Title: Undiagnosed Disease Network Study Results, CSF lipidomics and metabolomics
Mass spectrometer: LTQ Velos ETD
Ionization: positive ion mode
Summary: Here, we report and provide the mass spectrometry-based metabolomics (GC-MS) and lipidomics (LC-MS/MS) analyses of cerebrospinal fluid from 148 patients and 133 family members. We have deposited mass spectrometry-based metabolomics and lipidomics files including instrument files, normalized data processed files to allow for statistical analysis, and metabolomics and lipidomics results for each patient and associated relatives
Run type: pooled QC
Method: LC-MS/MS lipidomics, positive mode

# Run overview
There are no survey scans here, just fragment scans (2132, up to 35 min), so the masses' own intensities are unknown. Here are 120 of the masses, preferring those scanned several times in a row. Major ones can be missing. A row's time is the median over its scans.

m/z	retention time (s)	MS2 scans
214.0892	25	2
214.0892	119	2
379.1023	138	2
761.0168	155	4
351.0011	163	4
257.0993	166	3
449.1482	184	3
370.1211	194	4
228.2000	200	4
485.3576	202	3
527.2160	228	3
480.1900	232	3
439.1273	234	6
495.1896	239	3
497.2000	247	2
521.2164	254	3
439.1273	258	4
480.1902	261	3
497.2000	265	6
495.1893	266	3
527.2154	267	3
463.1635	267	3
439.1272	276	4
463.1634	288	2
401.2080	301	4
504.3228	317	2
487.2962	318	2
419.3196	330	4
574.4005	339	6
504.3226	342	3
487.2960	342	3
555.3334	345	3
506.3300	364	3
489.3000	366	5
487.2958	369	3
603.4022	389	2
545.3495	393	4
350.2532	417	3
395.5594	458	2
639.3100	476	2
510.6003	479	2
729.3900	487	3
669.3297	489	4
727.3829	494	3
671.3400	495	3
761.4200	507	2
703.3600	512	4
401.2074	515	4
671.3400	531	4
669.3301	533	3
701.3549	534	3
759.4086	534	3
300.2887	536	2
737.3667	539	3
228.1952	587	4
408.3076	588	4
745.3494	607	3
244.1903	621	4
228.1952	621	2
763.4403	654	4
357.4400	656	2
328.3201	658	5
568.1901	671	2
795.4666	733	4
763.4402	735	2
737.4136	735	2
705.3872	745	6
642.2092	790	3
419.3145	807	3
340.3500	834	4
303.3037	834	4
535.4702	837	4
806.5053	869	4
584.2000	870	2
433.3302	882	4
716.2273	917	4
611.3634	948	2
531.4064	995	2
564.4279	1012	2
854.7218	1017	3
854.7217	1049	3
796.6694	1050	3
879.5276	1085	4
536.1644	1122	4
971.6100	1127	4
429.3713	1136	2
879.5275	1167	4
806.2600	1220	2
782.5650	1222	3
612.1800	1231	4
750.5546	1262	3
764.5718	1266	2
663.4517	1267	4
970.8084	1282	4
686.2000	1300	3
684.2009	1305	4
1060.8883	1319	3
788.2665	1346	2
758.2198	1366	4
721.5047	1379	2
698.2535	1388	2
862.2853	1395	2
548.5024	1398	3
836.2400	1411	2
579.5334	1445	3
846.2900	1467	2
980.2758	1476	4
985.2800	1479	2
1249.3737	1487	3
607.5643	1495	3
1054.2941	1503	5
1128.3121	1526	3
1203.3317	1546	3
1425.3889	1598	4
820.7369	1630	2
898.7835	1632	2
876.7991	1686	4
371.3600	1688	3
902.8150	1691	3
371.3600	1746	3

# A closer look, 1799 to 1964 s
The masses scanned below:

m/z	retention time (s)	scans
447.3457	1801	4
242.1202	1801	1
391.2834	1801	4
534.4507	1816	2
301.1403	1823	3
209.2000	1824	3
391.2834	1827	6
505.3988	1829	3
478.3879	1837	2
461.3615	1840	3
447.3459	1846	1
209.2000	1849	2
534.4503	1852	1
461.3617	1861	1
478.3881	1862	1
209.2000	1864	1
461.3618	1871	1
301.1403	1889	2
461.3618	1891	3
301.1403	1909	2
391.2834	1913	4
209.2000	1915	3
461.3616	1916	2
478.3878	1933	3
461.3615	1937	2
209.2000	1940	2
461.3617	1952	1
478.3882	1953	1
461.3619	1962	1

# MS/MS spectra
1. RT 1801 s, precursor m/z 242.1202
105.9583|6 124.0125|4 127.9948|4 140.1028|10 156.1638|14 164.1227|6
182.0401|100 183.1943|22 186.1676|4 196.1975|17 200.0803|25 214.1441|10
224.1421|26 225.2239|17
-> Tentative composition C12H20NO2S+.

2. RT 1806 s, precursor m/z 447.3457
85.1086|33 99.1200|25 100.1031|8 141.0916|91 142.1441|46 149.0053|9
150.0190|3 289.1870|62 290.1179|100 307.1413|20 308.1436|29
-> Tentative composition C28H47O4+. Much of the strong signal is not assigned to this ion.

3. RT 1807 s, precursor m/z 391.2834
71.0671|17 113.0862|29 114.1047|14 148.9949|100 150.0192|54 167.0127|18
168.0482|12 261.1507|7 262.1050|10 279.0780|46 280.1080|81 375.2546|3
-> Tentative composition C24H39O4+. This scan alone may not settle the call. Much of the strong signal is not assigned to this ion.

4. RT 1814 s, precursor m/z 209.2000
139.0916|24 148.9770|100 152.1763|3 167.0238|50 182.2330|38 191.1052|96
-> Reads as siloxane background ion. This scan alone may not settle the call.

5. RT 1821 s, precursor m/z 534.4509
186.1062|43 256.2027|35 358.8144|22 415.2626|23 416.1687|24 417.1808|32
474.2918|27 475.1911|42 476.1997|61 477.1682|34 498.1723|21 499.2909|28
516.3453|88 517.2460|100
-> Tentative composition C33H60NO4+. This scan alone may not settle the call.

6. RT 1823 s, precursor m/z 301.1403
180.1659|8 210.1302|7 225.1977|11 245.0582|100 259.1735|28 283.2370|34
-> The ion is C16H22NaO4+. This ion alone may not settle the call.

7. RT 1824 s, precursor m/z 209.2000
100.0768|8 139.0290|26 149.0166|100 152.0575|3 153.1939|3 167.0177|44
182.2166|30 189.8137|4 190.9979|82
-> Reads as siloxane background ion. This scan alone may not settle the call.

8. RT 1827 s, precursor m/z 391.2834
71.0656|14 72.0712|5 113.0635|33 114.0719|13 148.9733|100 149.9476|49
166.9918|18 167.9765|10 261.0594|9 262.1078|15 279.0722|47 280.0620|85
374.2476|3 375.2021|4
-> The ion is C24H39O4+. This scan alone may not settle the call. Much of the strong signal is not assigned to this ion.

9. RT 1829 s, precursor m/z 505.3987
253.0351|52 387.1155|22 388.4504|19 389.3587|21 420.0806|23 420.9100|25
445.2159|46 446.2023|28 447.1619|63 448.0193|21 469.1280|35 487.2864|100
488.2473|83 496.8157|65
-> Tentative composition C30H53N2O4+. This scan alone may not settle the call. Much of the strong signal is not assigned to this ion.

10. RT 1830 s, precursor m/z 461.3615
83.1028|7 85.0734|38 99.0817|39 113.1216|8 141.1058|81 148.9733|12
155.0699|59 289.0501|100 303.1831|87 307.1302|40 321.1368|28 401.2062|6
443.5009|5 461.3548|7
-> Tentative composition C29H49O4+. This ion alone may not settle the call. Much of the strong signal is not assigned to this ion.

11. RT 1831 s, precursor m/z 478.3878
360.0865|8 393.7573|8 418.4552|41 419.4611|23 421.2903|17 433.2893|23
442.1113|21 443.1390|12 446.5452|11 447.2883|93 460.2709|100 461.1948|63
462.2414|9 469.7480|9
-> Tentative composition C29H52NO4+. Much of the strong signal is not assigned to this ion.

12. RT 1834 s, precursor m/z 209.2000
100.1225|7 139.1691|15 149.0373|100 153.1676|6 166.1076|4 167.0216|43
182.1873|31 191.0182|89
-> Reads as siloxane background ion. This scan alone may not settle the call.

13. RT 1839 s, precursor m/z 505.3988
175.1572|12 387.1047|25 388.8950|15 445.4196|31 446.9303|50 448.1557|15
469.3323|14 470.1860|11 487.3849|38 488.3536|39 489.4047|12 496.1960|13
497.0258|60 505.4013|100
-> Tentative composition C30H53N2O4+. This scan alone may not settle the call.

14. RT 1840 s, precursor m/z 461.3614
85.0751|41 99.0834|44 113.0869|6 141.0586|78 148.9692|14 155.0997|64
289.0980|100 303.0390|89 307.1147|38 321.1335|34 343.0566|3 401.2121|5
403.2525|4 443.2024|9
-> Tentative composition C29H49O4+. This ion alone may not settle the call. Much of the strong signal is not assigned to this ion.

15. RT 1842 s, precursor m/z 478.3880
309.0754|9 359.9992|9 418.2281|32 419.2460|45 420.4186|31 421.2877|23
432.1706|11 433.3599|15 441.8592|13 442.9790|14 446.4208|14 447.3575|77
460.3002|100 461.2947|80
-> Tentative composition C29H52NO4+. Much of the strong signal is not assigned to this ion.

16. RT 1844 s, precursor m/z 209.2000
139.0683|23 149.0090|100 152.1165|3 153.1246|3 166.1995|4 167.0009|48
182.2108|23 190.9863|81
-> Reads as siloxane background ion. This scan alone may not settle the call.

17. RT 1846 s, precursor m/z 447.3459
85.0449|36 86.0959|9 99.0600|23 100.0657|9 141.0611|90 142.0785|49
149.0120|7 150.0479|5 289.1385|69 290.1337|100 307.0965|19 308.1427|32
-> Tentative composition C28H47O4+. This scan alone may not settle the call. Much of the strong signal is not assigned to this ion.

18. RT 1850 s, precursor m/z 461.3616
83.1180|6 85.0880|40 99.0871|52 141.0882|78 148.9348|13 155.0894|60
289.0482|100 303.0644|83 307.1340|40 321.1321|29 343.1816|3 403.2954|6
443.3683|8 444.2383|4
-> Tentative composition C29H49O4+. This ion alone may not settle the call. Much of the strong signal is not assigned to this ion.

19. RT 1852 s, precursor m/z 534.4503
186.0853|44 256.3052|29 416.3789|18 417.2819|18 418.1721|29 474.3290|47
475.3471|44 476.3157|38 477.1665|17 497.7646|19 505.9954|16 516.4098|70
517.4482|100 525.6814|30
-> Tentative composition C33H60NO4+.

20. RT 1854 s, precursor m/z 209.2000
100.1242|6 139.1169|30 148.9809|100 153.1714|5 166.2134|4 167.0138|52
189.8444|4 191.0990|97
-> Reads as siloxane background ion. This scan alone may not settle the call.

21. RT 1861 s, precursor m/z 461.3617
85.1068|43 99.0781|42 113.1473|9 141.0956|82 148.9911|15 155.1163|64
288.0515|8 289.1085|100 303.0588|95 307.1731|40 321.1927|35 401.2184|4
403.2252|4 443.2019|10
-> Tentative composition C29H49O4+. This ion alone may not settle the call. Much of the strong signal is not assigned to this ion.

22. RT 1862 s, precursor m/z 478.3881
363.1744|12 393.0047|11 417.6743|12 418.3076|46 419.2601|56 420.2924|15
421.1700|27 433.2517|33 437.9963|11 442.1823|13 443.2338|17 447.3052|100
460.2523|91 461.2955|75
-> Tentative composition C29H52NO4+. Much of the strong signal is not assigned to this ion.

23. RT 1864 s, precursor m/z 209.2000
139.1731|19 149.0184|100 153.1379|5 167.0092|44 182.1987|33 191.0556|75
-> Reads as siloxane background ion. This scan alone may not settle the call.

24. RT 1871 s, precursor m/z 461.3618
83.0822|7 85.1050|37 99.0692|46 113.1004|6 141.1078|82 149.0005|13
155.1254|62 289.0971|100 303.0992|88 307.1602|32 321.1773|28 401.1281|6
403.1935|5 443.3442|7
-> Tentative composition C29H49O4+. This ion alone may not settle the call. Much of the strong signal is not assigned to this ion.

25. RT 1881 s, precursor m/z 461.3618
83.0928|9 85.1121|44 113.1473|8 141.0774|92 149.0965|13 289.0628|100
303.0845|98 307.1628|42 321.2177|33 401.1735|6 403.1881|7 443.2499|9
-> Tentative composition C29H49O4+. This ion alone may not settle the call. Much of the strong signal is not assigned to this ion.

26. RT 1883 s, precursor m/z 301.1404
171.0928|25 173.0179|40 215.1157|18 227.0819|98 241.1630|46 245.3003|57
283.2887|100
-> The ion is C16H22NaO4+. This ion alone may not settle the call.

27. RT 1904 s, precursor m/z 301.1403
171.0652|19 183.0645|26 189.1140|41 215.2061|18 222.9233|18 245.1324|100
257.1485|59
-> The ion is C16H22NaO4+. This ion alone may not settle the call.

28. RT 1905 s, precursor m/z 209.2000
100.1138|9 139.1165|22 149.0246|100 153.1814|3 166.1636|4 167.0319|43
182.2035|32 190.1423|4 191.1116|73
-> Tentative composition C13H25N2+. This scan alone may not settle the call. Much of the strong signal is not assigned to this ion.

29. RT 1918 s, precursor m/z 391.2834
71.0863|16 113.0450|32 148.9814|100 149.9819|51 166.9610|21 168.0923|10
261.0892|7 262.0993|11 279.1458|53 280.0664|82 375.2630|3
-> Tentative composition C24H39O4+. Much of the strong signal is not assigned to this ion.

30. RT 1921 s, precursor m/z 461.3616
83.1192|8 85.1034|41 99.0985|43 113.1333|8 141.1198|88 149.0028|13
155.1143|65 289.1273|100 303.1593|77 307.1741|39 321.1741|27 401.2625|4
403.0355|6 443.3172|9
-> Tentative composition C29H49O4+. This ion alone may not settle the call. Much of the strong signal is not assigned to this ion.

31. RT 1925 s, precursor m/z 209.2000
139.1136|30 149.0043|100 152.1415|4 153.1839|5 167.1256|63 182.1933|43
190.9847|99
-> Tentative composition C13H25N2+. This scan alone may not settle the call. Much of the strong signal is not assigned to this ion.

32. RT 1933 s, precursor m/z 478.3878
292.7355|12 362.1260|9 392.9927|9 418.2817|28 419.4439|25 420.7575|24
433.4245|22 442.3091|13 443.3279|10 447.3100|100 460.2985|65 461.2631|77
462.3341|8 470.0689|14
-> Tentative composition C29H52NO4+. Much of the strong signal is not assigned to this ion.

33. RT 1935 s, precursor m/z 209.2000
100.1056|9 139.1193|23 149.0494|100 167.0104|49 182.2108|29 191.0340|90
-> Reads as siloxane background ion. This scan alone may not settle the call.

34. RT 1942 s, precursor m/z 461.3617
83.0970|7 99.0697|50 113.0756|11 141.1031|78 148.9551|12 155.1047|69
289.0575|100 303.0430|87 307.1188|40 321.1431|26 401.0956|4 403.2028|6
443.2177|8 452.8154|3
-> Tentative composition C29H49O4+. This scan alone may not settle the call. Much of the strong signal is not assigned to this ion.

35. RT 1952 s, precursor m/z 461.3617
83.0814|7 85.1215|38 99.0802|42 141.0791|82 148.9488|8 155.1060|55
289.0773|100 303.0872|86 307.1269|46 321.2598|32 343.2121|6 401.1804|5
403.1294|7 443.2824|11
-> Tentative composition C29H49O4+. This scan alone may not settle the call. Much of the strong signal is not assigned to this ion.

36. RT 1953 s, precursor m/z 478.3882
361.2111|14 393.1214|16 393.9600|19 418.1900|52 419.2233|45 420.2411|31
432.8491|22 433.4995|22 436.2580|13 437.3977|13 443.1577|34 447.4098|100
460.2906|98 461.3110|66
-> Tentative composition C29H52NO4+. Much of the strong signal is not assigned to this ion.

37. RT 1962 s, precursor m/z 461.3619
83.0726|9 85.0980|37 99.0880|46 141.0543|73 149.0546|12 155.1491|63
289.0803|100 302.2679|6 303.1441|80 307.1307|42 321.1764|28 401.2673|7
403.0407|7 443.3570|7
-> Tentative composition C29H49O4+. This scan alone may not settle the call. Much of the strong signal is not assigned to this ion.

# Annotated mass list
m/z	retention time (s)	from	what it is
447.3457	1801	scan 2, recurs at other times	tentatively C28H47O4+ (the spectrum may be mixed) (perhaps background, or a peak's tail)
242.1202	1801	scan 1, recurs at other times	tentatively C12H20NO2S+ (perhaps background, or a peak's tail)
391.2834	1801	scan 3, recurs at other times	tentatively C24H39O4+ (the spectrum may be mixed) (perhaps background, or a peak's tail)
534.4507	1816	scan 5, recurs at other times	tentatively C33H60NO4+ (perhaps background, or a peak's tail)
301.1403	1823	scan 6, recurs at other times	probably C16H22NaO4+ (perhaps background, or a peak's tail)
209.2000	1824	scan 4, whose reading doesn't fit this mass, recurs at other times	unassigned (perhaps background, or a peak's tail)
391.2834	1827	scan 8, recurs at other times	probably C24H39O4+ (the spectrum may be mixed) (perhaps background, or a peak's tail)
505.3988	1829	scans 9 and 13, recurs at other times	tentatively C30H53N2O4+ (the spectrum may be mixed) (perhaps background, or a peak's tail)
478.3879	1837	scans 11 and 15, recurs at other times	tentatively C29H52NO4+ (the spectrum may be mixed) (perhaps background, or a peak's tail)
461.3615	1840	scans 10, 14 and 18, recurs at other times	tentatively C29H49O4+ (the spectrum may be mixed) (perhaps background, or a peak's tail)
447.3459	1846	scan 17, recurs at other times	tentatively C28H47O4+ (the spectrum may be mixed) (perhaps background, or a peak's tail)
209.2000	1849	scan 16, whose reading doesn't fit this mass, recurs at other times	unassigned (perhaps background, or a peak's tail)
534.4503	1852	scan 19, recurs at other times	tentatively C33H60NO4+ (perhaps background, or a peak's tail)
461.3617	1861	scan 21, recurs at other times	tentatively C29H49O4+ (the spectrum may be mixed) (perhaps background, or a peak's tail)
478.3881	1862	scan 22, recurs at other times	tentatively C29H52NO4+ (the spectrum may be mixed) (perhaps background, or a peak's tail)
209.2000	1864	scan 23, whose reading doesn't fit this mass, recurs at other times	unassigned (perhaps background, or a peak's tail)
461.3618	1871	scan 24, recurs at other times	tentatively C29H49O4+ (the spectrum may be mixed) (perhaps background, or a peak's tail)
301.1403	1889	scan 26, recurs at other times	probably C16H22NaO4+ (perhaps background, or a peak's tail)
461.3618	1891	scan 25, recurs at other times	tentatively C29H49O4+ (the spectrum may be mixed) (perhaps background, or a peak's tail)
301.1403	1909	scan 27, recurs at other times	probably C16H22NaO4+ (perhaps background, or a peak's tail)
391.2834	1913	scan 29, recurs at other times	tentatively C24H39O4+ (the spectrum may be mixed) (perhaps background, or a peak's tail)
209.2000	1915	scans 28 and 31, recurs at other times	tentatively C13H25N2+ (the spectrum may be mixed) (perhaps background, or a peak's tail)
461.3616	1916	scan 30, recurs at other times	tentatively C29H49O4+ (the spectrum may be mixed) (perhaps background, or a peak's tail)
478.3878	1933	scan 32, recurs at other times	tentatively C29H52NO4+ (the spectrum may be mixed) (perhaps background, or a peak's tail)
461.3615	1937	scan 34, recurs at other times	tentatively C29H49O4+ (the spectrum may be mixed) (perhaps background, or a peak's tail)
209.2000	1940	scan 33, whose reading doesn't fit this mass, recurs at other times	unassigned (perhaps background, or a peak's tail)
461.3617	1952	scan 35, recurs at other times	tentatively C29H49O4+ (the spectrum may be mixed) (perhaps background, or a peak's tail)
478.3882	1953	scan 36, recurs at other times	tentatively C29H52NO4+ (the spectrum may be mixed) (perhaps background, or a peak's tail)
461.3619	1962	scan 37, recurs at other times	tentatively C29H49O4+ (the spectrum may be mixed) (perhaps background, or a peak's tail)